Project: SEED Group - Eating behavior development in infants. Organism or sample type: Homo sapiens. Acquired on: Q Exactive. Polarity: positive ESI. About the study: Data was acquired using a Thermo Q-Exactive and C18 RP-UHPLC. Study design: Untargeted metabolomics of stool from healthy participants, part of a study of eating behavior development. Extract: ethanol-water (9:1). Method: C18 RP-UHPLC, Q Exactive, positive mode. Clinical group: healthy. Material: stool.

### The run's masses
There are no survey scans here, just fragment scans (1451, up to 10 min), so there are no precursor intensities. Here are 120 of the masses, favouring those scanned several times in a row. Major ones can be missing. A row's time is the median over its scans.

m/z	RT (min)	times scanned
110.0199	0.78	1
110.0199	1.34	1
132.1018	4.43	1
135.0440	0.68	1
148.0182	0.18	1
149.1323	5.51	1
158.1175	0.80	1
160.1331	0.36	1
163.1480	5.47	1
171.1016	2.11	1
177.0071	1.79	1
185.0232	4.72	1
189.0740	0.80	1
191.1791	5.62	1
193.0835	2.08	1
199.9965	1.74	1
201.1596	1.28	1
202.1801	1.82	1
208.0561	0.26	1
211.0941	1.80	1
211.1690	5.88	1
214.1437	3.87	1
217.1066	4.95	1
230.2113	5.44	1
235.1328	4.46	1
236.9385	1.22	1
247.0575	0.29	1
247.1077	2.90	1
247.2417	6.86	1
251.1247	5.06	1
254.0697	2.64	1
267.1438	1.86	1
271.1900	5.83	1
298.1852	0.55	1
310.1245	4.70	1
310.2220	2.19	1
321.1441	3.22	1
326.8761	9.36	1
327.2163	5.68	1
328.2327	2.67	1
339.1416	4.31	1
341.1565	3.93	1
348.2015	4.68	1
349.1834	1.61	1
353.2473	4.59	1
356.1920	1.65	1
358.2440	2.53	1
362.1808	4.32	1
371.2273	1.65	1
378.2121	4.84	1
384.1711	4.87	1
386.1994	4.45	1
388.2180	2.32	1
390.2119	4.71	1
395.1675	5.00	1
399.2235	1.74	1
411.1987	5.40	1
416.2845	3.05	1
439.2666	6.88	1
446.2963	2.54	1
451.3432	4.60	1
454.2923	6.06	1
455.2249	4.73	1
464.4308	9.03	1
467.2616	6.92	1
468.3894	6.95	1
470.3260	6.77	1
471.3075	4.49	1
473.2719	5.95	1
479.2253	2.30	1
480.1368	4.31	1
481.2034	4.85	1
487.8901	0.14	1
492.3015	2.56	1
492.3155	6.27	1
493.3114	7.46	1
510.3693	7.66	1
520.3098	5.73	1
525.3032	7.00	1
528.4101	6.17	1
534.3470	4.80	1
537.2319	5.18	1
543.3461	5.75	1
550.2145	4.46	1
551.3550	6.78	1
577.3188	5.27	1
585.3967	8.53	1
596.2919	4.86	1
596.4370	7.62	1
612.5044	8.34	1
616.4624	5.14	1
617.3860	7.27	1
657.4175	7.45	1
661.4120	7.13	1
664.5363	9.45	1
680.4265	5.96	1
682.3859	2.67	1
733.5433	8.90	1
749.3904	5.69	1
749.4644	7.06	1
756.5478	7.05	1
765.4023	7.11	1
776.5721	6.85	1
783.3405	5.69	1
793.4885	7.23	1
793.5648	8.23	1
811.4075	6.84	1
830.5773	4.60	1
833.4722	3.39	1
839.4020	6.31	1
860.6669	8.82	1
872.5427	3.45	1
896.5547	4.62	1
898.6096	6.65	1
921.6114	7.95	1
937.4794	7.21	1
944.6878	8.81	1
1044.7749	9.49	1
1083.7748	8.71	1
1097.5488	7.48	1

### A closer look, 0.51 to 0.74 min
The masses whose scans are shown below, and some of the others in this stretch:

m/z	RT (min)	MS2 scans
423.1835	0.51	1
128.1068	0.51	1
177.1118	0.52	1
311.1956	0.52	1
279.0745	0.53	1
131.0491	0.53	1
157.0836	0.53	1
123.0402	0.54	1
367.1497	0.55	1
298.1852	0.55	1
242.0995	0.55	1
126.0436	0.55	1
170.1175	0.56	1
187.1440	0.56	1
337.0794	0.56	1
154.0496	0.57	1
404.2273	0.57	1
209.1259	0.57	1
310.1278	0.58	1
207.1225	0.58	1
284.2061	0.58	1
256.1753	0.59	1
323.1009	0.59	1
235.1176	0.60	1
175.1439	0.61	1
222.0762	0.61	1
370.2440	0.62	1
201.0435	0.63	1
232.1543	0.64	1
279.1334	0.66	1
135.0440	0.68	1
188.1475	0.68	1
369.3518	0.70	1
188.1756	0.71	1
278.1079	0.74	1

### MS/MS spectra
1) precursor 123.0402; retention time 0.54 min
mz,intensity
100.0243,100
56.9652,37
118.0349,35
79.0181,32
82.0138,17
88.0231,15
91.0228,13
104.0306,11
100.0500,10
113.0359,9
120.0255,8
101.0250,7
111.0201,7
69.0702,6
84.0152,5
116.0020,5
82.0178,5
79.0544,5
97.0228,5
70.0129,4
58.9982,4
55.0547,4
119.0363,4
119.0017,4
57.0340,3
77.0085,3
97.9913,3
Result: Probably not a sample metabolite as such: magnesium adduct ion, MgC4H7N2O+. A better scan would help confirm this. Confidence 0.90.

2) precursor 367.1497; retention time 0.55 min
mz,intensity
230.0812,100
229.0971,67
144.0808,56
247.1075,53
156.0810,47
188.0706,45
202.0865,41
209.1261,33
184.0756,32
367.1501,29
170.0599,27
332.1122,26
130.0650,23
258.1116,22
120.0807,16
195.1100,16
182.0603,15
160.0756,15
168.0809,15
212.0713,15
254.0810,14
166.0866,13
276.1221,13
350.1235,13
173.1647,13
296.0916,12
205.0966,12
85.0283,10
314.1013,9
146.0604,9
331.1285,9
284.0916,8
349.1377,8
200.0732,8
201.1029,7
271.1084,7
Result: Precursor loses NH3 to 350.1235, H2O + NH3 to 332.1122, C6H10O5 to 205.0966. Ranked ion formulas (unconfirmed): C17H23N2O7+, score 0.90. Top candidate: [M+H]+ of C17H22N2O7. Assuming C17H23N2O7+: fragment formulas: 350.1235 C17H20NO7+, 332.1122 C17H18NO6+, 331.1285 C17H19N2O5+, 314.1013 C17H16NO5+, 296.0916 C17H14NO4+, 284.0916 C16H14NO4+, 276.1221 C15H18NO4+, 271.1084 C15H15N2O3+, 258.1116 C15H16NO3+, 254.0810 C15H12NO3+, 247.1075 C13H15N2O3+, 230.0812 C13H12NO3+, 229.0971 C13H13N2O2+, 205.0966 C11H13N2O2+, 202.0865 C12H12NO2+, 201.1029 C12H13N2O+, 188.0706 C11H10NO2+, 184.0756 C12H10NO+, 182.0603 C12H8NO+, 170.0599 C11H8NO+, 168.0809 C12H10N+, 166.0866 C9H12NO2+, 160.0756 C10H10NO+, 156.0810 C11H10N+, 146.0604 C9H8NO+, 144.0808 C10H10N+, 130.0650 C9H8N+, 120.0807 C8H10N+, 85.0283 C4H5O2+. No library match.

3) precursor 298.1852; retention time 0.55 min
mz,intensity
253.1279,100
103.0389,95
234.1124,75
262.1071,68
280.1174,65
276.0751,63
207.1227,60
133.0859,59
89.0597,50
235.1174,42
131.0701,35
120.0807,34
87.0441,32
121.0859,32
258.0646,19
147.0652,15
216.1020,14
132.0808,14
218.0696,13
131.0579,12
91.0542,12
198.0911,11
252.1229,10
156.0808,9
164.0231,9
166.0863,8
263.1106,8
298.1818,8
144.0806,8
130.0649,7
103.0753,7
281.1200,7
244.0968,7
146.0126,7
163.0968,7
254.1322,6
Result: Composition C12H28NO7+; not identified further. A better scan would help confirm this. Confidence 0.92.
Assigned peaks:
  87.0441 C4H7O2+
  89.0597 C4H9O2+
  91.0542 C7H7+
  103.0389 C4H7O3+
  103.0753 C5H11O2+
  121.0859 C5H13O3+
  131.0701 C6H11O3+
  147.0652 C6H11O4+
  156.0808 C11H10N+
  163.0968 C7H15O4+
  166.0863 C9H12NO2+
  207.1227 C9H19O5+ loss of C3H9NO2
  235.1174 C10H19O6+
  253.1279 C10H21O7+ loss of C2H7N

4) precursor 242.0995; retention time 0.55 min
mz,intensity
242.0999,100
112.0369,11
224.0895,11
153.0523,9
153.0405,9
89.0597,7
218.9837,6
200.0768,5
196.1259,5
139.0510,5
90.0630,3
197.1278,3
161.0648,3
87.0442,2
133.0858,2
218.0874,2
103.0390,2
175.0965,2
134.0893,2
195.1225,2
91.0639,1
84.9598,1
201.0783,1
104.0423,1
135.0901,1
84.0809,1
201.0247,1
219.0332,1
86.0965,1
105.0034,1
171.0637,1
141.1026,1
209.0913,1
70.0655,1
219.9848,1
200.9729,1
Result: [M+Na]+ of C9H17NO5; best candidate, uncertain: pantothenic acid, CC(C)(CO)C(O)C(=O)NCCC(=O)O. Confidence 0.58.
Assigned peaks:
  70.0655 C4H8N+
  84.0809 C5H10N+
  86.0965 C5H12N+
  87.0442 C4H7O2+
  89.0597 C4H9O2+
  103.0390 C4H7O3+
  112.0369 C3H7NNaO2+
  153.0523 C6H10NaO3+ loss of C3H7NO2
  171.0637 C6H12NaO4+ loss of C3H5NO
  175.0965 C8H15O4+ loss of CH2NNaO
  224.0895 C9H15NNaO4+ loss of H2O
  242.0999 C9H17NNaO5+ (precursor)
Candidates for C9H17NO5 [M+Na]+, with the chance of each:
  58% pantothenic acid, CC(C)(CO)C(O)C(=O)NCCC(=O)O
  42% something else

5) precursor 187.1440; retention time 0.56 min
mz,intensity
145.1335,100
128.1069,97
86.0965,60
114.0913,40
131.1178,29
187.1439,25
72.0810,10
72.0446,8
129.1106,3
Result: C9H18N2O2, seen as [M+H]+. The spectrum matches N-(5-acetamidopentyl)acetamide, CC(=O)NCCCCCNC(C)=O (MSI level 2). Regioisomers cannot be ruled out by MS2.
Assigned peaks:
  72.0446 C3H6NO+
  72.0810 C4H10N+
  86.0965 C5H12N+
  114.0913 C6H12NO+ (*CCCCNC(C)=O)
  128.1069 C7H14NO+ (*CCCCCNC(C)=O)
  131.1178 C6H15N2O+ loss of C3H4O
  145.1335 C7H17N2O+ loss of C2H2O
  187.1439 C9H19N2O2+ (precursor)

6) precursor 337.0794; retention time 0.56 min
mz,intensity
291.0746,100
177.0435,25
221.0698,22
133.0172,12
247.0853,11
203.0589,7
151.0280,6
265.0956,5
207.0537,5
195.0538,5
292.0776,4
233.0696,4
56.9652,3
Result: Reads as metal adduct ion. Confidence 0.57.

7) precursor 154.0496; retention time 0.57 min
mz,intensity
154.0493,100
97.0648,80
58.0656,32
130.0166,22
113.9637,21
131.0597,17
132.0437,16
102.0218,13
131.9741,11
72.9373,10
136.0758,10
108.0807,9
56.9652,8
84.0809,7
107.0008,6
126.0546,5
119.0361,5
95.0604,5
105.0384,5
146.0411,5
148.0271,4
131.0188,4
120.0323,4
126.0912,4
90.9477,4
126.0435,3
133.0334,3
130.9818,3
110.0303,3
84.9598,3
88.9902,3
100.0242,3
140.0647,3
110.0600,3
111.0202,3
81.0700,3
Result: Tentative composition C7H8NO3+. Some main peaks are unassigned, so the spectrum may be mixed.

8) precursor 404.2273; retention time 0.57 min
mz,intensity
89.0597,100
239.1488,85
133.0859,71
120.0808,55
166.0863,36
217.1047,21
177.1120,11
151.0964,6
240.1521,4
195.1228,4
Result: Small ions: 120.0808 C8H10N+, 89.0597 C4H9O2+. Often a marker: 120.0808 (phenylalanine immonium), 89.0597 (polyethylene glycol unit); isomers are possible. Formula: undetermined. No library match.

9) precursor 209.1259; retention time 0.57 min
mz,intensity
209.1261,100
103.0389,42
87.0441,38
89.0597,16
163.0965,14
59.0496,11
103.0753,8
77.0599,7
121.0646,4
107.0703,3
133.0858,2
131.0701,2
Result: Appears at about the same time as scan 5, and together they fit one molecule, C9H18N2O2, as [M+H]+ there and [M+Na]+ here. So this ion is probably C9H18N2NaO2+.
Assigned peaks:
  59.0496 C3H7O+
  77.0599 C3H9O2+
  87.0441 C4H7O2+
  103.0753 C5H11O2+
  121.0646 C8H9O+
  209.1261 C9H18N2NaO2+ (precursor)

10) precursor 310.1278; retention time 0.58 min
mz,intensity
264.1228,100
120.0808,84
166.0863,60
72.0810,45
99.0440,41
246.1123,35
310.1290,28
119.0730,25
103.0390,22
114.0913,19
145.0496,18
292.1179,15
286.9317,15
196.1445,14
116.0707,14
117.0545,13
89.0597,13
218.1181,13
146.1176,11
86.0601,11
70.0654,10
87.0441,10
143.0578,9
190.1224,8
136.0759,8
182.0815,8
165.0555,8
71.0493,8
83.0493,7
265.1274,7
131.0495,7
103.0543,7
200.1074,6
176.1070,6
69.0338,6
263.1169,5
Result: Ion C15H20NO6+, likely [M+H]+ of C15H19NO6; structure open. Confidence 0.98.
Assigned peaks:
  69.0338 C4H5O+
  70.0654 C4H8N+
  71.0493 C4H7O+
  72.0810 C4H10N+
  83.0493 C5H7O+
  86.0601 C4H8NO+
  87.0441 C4H7O2+
  89.0597 C4H9O2+
  99.0440 C5H7O2+
  103.0390 C4H7O3+
  103.0543 C8H7+
  114.0913 C6H12NO+
  116.0707 C5H10NO2+
  117.0545 C5H9O3+
  119.0730 C8H9N+•
  120.0808 C8H10N+
  131.0495 C9H7O+
  136.0759 C8H10NO+
  145.0496 C6H9O4+
  146.1176 C7H16NO2+
  165.0555 C9H9O3+
  166.0863 C9H12NO2+
  176.1070 C11H14NO+
  182.0815 C9H12NO3+
  190.1224 C12H16NO+
  200.1074 C13H14NO+
  218.1181 C13H16NO2+ loss of C2H4O4
  246.1123 C14H16NO3+ loss of CH2O2 + H2O
  264.1228 C14H18NO4+ loss of CH2O2
  292.1179 C15H18NO5+ loss of H2O
  310.1290 C15H20NO6+ (precursor)

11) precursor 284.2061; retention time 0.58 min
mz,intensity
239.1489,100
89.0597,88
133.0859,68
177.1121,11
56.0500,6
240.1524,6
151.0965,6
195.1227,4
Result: [M+NH4]+ of C12H26O6; best candidate, uncertain: 3,6,9,12,15-Pentaoxaheptadecan-1-ol, CCOCCOCCOCCOCCOCCO. Confidence 0.55. Likely class: Organooxygen compounds.
Assigned peaks:
  89.0597 C4H9O2+
  151.0965 C6H15O4+
  195.1227 C8H19O5+ loss of C4H11NO
  239.1489 C10H23O6+ loss of C2H7N
Candidates for C12H26O6 [M+NH4]+, with the chance of each:
  55% 3,6,9,12,15-Pentaoxaheptadecan-1-ol, CCOCCOCCOCCOCCOCCO
  45% something else

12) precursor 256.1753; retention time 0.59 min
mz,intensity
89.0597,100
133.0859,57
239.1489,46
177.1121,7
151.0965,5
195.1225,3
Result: Likely pentaethylene glycol, OCCOCCOCCOCCOCCO or a close isomer (C10H22O6, [M+NH4]+). Confidence 0.75. Likely class: Organooxygen compounds.
Assigned peaks:
  89.0597 C4H9O2+
  151.0965 C6H15O4+
  177.1121 C8H17O4+
  239.1489 C10H23O6+ loss of NH3
Candidates for C10H22O6 [M+NH4]+, with the chance of each:
  46% pentaethylene glycol, OCCOCCOCCOCCOCCO
  54% something else

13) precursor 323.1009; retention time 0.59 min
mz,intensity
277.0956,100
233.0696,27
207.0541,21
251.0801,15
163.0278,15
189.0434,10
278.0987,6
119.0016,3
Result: Reads as metal adduct ion. Confidence 0.51.

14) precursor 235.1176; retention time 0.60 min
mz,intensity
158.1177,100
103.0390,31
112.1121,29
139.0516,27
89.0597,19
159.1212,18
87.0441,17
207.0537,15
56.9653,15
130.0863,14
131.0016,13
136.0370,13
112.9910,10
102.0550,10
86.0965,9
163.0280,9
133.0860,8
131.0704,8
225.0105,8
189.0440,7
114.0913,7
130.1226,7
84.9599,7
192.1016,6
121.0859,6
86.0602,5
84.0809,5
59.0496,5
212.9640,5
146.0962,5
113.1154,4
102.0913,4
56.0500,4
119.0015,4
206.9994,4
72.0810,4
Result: Tentative composition C10H19O6+. A better scan would help confirm this. Some main peaks are unassigned, so the spectrum may be mixed.

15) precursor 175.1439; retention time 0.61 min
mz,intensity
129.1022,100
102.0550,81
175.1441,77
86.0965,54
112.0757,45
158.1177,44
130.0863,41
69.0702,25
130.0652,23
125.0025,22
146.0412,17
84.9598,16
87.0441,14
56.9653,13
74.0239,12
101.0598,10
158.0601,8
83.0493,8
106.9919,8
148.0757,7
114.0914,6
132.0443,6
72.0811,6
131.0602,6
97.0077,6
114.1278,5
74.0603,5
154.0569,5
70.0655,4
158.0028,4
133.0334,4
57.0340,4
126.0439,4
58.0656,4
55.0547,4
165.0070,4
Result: Ion C8H19N2O2+, likely [M+H]+ of C8H18N2O2; structure open. Confidence 0.72.
Assigned peaks:
  57.0340 C3H5O+
  69.0702 C5H9+
  70.0655 C4H8N+
  72.0811 C4H10N+
  74.0239 C2H4NO2+
  74.0603 C3H8NO+
  83.0493 C5H7O+
  86.0965 C5H12N+ loss of C3H7NO2
  87.0441 C4H7O2+ loss of C4H12N2
  101.0598 C5H9O2+ loss of C3H10N2
  102.0550 C4H8NO2+ loss of C4H11N
  112.0757 C6H10NO+
  114.0914 C6H12NO+ loss of C2H7NO
  114.1278 C7H16N+ loss of CH3NO2
  129.1022 C6H13N2O+ loss of C2H6O
  130.0863 C6H12NO2+ loss of C2H7N
  158.1177 C8H16NO2+ loss of NH3
  175.1441 C8H19N2O2+ (precursor)
Candidates for C8H18N2O2 [M+H]+, with the chance of each:
  13% ethyl N-(5-aminopentyl)carbamate, CCOC(=O)NCCCCCN
  7% CC(O)C(=O)NCCCCCN (in silico)
  80% something else

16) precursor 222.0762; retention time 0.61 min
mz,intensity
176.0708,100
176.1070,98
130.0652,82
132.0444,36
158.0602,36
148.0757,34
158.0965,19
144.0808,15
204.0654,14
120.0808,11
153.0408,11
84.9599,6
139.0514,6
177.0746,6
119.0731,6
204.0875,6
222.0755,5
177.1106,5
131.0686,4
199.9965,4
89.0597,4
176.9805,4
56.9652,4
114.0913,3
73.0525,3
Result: Ion C11H12NO4+, likely [M+H]+ of C11H11NO4; structure open. Confidence 0.80.
Assigned peaks:
  120.0808 C8H10N+
  130.0652 C9H8N+ loss of C2H4O4
  132.0444 C8H6NO+ loss of C3H6O3
  144.0808 C10H10N+ loss of CH2O4
  148.0757 C9H10NO+ loss of C2H2O3
  158.0602 C10H8NO+ loss of CH2O2 + H2O
  176.0708 C10H10NO2+ loss of CH2O2
  204.0654 C11H10NO3+ loss of H2O
  222.0755 C11H12NO4+ (precursor)
Candidates for C11H11NO4 [M+H]+, with the chance of each:
  15% 2-(oxaldehydoylamino)-3-phenylpropanoic acid, O=CC(=O)NC(Cc1ccccc1)C(=O)O
  85% something else

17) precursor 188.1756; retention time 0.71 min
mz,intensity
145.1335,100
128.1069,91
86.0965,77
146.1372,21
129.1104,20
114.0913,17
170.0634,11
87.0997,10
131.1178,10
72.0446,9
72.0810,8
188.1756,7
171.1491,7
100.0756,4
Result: Ion C9H22N3O+, likely [M+H]+ of C9H21N3O; structure open. Confidence 0.97.
Assigned peaks:
  72.0446 C3H6NO+
  72.0810 C4H10N+
  86.0965 C5H12N+
  114.0913 C6H12NO+ loss of C3H10N2
  128.1069 C7H14NO+ loss of C2H8N2
  131.1178 C6H15N2O+ loss of C3H7N
  145.1335 C7H17N2O+ loss of C2H5N
  171.1491 C9H19N2O+ loss of NH3
  188.1756 C9H22N3O+ (precursor)

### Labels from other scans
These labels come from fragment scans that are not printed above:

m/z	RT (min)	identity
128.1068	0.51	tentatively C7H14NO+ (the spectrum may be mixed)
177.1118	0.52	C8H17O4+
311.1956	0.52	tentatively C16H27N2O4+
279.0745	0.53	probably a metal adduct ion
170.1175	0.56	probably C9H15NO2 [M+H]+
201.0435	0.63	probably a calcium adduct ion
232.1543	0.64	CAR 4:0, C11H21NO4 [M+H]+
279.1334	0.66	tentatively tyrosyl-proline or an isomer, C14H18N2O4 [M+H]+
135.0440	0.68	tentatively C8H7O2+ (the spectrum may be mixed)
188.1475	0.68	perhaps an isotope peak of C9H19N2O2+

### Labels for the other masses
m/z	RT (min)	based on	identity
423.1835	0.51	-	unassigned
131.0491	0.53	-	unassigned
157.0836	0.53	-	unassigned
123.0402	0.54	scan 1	probably a magnesium adduct ion
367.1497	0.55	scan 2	unassigned
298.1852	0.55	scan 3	probably C12H28NO7+
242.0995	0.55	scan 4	tentatively pantothenic acid, C9H17NO5 [M+Na]+
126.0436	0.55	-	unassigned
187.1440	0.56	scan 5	putatively N-(5-acetamidopentyl)acetamide, C9H18N2O2 [M+H]+
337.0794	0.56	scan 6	probably a metal adduct ion
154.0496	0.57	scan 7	tentatively C7H8NO3+ (the spectrum may be mixed)
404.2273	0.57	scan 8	unassigned
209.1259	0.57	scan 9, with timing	probably [M+Na]+ of the molecule that gives 187.1440 (putatively N-(5-acetamidopentyl)acetamide)
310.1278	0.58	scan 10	probably C15H19NO6 [M+H]+
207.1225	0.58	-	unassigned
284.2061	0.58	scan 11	tentatively 3,6,9,12,15-Pentaoxaheptadecan-1-ol, C12H26O6 [M+NH4]+, usually a lab contaminant
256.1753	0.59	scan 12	likely pentaethylene glycol or an isomer, C10H22O6 [M+NH4]+, usually a lab contaminant
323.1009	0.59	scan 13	probably a metal adduct ion
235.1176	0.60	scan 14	tentatively C10H19O6+ (the spectrum may be mixed)
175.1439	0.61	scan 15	probably C8H18N2O2 [M+H]+
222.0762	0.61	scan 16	probably C11H11NO4 [M+H]+
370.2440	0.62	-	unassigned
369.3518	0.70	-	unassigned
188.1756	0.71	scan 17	probably C9H21N3O [M+H]+
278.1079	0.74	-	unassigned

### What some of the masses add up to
- At 0.56 min, 2 masses probably come from one molecule, putatively N-(5-acetamidopentyl)acetamide (C9H18N2O2): 187.1440 [M+H]+ and 209.1259 [M+Na]+.